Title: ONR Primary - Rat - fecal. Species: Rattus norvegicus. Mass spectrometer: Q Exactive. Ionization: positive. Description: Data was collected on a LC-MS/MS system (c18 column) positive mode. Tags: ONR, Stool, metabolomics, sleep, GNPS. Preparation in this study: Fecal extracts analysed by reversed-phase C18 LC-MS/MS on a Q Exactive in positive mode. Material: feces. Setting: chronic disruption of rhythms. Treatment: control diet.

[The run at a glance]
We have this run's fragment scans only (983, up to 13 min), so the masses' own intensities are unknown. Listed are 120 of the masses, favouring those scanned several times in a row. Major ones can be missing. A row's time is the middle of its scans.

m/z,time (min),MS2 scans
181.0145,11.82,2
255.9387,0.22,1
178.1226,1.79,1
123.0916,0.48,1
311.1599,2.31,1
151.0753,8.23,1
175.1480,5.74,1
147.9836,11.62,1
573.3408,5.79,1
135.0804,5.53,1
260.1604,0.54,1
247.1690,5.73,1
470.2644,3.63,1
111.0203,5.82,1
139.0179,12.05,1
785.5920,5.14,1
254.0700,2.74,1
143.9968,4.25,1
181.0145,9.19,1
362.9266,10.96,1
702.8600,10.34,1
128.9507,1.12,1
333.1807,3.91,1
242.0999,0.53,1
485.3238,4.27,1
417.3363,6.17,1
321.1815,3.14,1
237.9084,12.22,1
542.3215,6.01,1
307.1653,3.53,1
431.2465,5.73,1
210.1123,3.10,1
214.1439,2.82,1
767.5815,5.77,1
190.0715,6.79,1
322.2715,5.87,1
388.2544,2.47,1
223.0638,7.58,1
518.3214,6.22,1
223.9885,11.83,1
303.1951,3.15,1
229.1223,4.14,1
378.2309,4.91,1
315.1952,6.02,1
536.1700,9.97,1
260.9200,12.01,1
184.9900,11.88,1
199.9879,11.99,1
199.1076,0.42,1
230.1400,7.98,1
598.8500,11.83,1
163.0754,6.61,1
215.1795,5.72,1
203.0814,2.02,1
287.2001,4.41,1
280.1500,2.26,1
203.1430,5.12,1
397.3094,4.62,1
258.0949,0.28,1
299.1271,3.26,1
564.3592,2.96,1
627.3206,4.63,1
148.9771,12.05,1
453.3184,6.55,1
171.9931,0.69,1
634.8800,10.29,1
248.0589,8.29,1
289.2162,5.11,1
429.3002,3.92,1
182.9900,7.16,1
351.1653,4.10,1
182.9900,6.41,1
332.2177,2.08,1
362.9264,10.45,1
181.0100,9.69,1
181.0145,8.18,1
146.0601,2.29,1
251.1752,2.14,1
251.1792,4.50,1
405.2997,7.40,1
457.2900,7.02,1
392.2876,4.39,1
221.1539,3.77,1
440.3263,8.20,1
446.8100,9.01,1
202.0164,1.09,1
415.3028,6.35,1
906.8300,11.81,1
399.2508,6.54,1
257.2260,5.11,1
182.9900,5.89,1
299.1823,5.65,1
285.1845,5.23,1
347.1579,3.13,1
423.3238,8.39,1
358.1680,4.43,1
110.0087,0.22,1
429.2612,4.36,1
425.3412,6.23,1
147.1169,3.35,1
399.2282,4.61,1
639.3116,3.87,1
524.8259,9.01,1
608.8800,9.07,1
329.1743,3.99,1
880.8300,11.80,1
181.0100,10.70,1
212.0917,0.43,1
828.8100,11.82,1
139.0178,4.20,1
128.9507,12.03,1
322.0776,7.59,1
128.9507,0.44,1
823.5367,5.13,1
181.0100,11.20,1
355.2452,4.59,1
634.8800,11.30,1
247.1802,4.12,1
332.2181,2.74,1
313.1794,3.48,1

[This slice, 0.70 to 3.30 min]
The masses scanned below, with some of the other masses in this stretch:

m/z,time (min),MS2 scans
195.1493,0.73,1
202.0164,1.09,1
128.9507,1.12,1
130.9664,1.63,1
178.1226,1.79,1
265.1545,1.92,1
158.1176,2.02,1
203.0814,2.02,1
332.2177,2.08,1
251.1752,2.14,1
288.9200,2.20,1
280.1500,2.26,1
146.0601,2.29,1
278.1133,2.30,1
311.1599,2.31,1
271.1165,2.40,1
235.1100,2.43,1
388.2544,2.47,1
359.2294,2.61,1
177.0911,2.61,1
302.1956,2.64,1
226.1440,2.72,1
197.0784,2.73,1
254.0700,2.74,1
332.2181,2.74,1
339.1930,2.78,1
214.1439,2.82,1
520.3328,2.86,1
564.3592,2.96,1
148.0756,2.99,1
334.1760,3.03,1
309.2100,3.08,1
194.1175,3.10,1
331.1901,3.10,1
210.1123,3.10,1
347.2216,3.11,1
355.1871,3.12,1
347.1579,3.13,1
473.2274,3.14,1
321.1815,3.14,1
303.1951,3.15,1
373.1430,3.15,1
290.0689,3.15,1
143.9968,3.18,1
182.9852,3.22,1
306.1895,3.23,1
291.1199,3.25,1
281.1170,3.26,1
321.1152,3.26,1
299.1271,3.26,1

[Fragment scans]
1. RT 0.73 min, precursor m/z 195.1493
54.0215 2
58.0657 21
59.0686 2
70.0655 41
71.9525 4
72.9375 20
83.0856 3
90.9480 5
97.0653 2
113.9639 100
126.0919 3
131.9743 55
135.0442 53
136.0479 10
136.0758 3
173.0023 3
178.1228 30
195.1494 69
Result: C11H19N2O+; most likely C11H15NO as [M+NH4]+. No structure assigned.

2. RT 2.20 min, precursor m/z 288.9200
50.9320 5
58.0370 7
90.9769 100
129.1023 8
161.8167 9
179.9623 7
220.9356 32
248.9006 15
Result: Reads as inorganic or metal-containing ion.

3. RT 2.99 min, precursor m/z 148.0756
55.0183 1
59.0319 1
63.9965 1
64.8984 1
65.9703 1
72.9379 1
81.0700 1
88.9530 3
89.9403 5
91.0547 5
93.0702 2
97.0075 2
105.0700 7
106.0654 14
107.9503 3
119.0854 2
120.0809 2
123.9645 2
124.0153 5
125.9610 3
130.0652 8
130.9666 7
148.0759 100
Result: Composition C9H10NO+; not identified further.
Ranked candidates for C9H9NO [M+H]+: O=C1CCc2ccccc2N1 38% | 2,3-dihydro-1H-quinolin-4-one, O=C1CCNc2ccccc21 5% | none of these 57%
Peak formulas, by exact mass: 148.0759: precursor | 130.0652: C9H8N+ (H2O lost) | 120.0809: C8H10N+ (CO lost) | 106.0654: C7H8N+ (C2H2O lost) | 105.0700: C8H9+ (HNCO lost) | 93.0702: C7H9+ (C2HNO lost) | 91.0547: C7H7+ (C2H3NO lost) | 81.0700: C6H9+ (C3HNO lost) | 55.0183: C3H3O+ (C6H7N lost)

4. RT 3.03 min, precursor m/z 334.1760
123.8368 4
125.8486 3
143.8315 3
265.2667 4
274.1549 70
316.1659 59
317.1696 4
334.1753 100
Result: C17H24N3O4+; most likely C17H23N3O4 as [M+H]+. No structure assigned.
Peak formulas, by exact mass: 334.1753: precursor | 316.1659: C17H22N3O3+ (H2O lost) | 274.1549: C15H20N3O2+ (C2H4O2 lost)

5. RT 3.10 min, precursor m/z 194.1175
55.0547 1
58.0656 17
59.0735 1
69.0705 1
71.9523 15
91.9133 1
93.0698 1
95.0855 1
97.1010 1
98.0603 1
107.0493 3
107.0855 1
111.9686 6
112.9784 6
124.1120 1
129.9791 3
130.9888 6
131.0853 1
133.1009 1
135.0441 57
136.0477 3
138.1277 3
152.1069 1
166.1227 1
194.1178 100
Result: C11H16NO2+; most likely C11H16NO2 as [M]+. No structure assigned.
Ranked candidates for C11H16NO2 [M]+: (4-carboxyphenyl)methyl-trimethylazanium, C[N+](C)(C)Cc1ccc(C(=O)O)cc1 48% | (3-carboxyphenyl)methyl-trimethylazanium, C[N+](C)(C)Cc1cccc(C(=O)O)c1 3% | none of these 49%
Peak formulas, by exact mass: 194.1178: precursor | 138.1277: C9H16N+ (C2O2 lost) | 135.0441: C8H7O2+ (C3H9N lost) | 107.0493: C7H7O+ (C4H9NO lost) | 58.0656: C3H8N+

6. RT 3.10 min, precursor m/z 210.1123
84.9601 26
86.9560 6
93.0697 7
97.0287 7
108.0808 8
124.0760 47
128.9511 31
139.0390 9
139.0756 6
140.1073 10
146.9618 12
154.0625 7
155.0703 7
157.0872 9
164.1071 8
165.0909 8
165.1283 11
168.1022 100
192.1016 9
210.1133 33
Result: Composition C11H16NO3+; not identified further.
Peak formulas, by exact mass: 210.1133: precursor | 192.1016: C11H14NO2+ (H2O lost) | 168.1022: C9H14NO2+ (C2H2O lost) | 165.0909: C10H13O2+ (CH3NO lost) | 164.1071: C10H14NO+ (CH2O2 lost) | 155.0703: C8H11O3+ (C3H5N lost) | 140.1073: C8H14NO+ (C3H2O2 lost) | 139.0756: C8H11O2+ (C3H5NO lost) | 139.0390: C7H7O3+ (C4H9N lost) | 124.0760: C7H10NO+ (C4H6O2 lost) | 108.0808: C7H10N+ | 97.0287: C5H5O2+ | 93.0697: C7H9+

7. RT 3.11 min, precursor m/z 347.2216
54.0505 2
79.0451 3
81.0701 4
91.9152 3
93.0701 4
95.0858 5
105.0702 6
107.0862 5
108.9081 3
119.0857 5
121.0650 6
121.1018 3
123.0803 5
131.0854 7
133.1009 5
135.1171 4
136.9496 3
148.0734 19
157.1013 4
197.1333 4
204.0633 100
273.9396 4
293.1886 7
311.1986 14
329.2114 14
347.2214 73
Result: Composition C21H31O4+; not identified further.

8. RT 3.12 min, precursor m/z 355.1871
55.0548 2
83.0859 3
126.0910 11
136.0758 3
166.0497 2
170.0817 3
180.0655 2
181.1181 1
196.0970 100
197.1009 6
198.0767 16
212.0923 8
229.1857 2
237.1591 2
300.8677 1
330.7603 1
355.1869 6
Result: Candidate ion formulas, none certain: C17H27N2O6+, score 0.29.

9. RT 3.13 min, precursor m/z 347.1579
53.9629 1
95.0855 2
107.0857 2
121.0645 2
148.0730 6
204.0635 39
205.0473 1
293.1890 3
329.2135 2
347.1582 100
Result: Tentative composition C16H24N2NaO5+. A better scan would help confirm this.
Peak formulas, by exact mass: 347.1582: precursor | 204.0635: C9H11NNaO3+ | 148.0730: C7H11NNaO+ | 121.0645: C8H9O+ | 107.0857: C8H11+ | 95.0855: C7H11+

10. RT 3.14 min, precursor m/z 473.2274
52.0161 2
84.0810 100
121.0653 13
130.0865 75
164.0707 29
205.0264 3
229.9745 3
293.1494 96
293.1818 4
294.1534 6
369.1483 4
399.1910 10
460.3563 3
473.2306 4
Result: By mass alone: 130.0865 C6H12NO2+, 121.0653 C8H9O+, 84.0810 C5H10N+.

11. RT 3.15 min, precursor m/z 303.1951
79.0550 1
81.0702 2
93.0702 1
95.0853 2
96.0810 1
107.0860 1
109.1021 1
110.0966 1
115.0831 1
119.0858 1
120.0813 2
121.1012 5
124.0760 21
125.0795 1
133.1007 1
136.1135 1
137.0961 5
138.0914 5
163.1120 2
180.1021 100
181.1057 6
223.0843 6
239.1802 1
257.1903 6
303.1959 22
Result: Composition C19H27O3+; not identified further. A better scan would help confirm this. Much of the strong signal is not assigned to this ion.

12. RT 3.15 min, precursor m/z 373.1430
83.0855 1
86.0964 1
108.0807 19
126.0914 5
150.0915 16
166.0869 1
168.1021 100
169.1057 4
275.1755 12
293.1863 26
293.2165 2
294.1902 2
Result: Candidate ion formulas, none certain: C16H25N2O6S+, score 0.65. The first would be C16H24N2O6S as [M+H]+. If C16H25N2O6S+: fragments: 293.1863 C16H25N2O3+, 275.1755 C16H23N2O2+, 168.1021 C9H14NO2+, 150.0915 C9H12NO+, 126.0914 C7H12NO+, 108.0807 C7H10N+. Losses from the precursor: SO3 to 293.1863.

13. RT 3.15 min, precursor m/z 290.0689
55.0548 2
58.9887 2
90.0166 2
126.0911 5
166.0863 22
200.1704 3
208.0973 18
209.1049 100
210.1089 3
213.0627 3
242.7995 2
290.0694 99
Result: Candidate ion formulas, none certain: C11H16NO6S+, score 0.76. The first would be C11H15NO6S as [M+H]+. If C11H16NO6S+: assigned product ions: 208.0973 C11H14NO3+, 166.0863 C9H12NO2+, 126.0911 C7H12NO+.

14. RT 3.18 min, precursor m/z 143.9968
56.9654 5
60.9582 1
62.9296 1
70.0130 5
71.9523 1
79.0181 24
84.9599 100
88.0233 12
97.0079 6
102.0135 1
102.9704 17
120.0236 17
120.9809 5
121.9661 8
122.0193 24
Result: Reads as inorganic or metal-containing ion. A better scan would help confirm this.

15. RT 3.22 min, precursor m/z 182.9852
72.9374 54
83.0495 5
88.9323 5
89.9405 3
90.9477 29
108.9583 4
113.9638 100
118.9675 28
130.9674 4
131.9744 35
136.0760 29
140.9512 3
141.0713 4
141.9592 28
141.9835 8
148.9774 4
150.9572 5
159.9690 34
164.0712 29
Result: Reads as inorganic or metal-containing ion.

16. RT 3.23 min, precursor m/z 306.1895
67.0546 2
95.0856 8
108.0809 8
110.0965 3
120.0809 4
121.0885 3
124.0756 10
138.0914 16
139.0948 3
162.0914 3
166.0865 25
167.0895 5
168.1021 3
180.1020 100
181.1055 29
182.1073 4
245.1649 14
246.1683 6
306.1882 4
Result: Tentative composition C17H25N2O3+. The selected precursor is its M+1 isotope peak.

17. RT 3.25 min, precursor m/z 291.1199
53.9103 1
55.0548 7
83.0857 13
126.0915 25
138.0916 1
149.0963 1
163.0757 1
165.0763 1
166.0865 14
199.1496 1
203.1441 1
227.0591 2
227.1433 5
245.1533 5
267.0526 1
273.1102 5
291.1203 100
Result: Losses from the precursor: H2O to 273.1102. By mass alone: 126.0915 C7H12NO+, 83.0857 C6H11+, 55.0548 C4H7+.

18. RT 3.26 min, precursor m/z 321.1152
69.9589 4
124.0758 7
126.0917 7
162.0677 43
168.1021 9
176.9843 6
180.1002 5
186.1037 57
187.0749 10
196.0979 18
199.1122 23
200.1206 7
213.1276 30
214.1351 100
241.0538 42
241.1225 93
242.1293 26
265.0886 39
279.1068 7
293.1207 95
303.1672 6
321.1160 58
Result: Candidate ion formulas, none certain: C17H21O4S+, score 0.48. Losses from the precursor: CO to 293.1207. By mass alone: 124.0758 C7H10NO+.

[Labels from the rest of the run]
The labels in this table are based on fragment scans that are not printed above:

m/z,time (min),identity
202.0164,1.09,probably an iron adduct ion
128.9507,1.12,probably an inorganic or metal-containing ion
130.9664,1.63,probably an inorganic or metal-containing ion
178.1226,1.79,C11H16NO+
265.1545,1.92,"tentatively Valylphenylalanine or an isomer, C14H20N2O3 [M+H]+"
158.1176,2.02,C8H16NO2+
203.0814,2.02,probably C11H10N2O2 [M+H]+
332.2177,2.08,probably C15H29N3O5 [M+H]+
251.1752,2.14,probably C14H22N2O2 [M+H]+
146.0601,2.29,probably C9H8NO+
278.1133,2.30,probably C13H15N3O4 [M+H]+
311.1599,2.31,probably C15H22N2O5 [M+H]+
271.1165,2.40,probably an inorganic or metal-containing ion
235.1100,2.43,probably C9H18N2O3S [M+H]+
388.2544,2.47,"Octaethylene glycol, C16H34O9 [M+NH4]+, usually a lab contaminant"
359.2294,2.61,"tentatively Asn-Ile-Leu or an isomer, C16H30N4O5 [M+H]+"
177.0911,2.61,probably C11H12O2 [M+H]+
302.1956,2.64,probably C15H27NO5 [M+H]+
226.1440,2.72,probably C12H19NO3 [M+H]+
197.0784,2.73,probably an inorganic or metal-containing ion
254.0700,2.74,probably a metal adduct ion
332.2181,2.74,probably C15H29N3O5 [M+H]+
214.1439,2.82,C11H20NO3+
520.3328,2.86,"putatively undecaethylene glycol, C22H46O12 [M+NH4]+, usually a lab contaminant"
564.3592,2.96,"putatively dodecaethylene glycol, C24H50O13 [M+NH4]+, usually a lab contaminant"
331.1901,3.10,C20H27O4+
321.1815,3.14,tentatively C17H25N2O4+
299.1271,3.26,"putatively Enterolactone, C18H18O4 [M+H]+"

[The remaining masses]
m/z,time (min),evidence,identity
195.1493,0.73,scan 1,probably C11H15NO [M+NH4]+
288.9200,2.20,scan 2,probably an inorganic or metal-containing ion
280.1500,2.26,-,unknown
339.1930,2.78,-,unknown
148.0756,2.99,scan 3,C9H10NO+
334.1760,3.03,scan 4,probably C17H23N3O4 [M+H]+
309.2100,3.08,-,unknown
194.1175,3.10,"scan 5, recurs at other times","probably C11H16NO2 [M]+ (perhaps background, or a peak's tail)"
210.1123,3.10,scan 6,C11H16NO3+
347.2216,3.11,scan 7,probably C21H31O4+
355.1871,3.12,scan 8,unknown
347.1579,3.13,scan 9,tentatively C16H24N2NaO5+
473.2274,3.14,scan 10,unknown
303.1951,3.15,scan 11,probably C19H27O3+ (the spectrum may be mixed)
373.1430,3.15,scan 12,unknown
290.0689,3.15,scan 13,unknown
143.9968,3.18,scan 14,probably an inorganic or metal-containing ion
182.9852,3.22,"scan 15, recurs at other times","probably an inorganic or metal-containing ion (perhaps background, or a peak's tail)"
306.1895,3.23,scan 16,perhaps an isotope peak of C17H25N2O3+
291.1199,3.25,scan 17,unknown
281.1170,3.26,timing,probably [M+H-H2O]+ of the molecule that gives 299.1271 (putatively Enterolactone)
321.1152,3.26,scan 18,unknown

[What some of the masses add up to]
- At 3.26 min, 2 masses probably come from one molecule, putatively Enterolactone (C18H18O4): 299.1271 [M+H]+ and 281.1170 [M+H-H2O]+.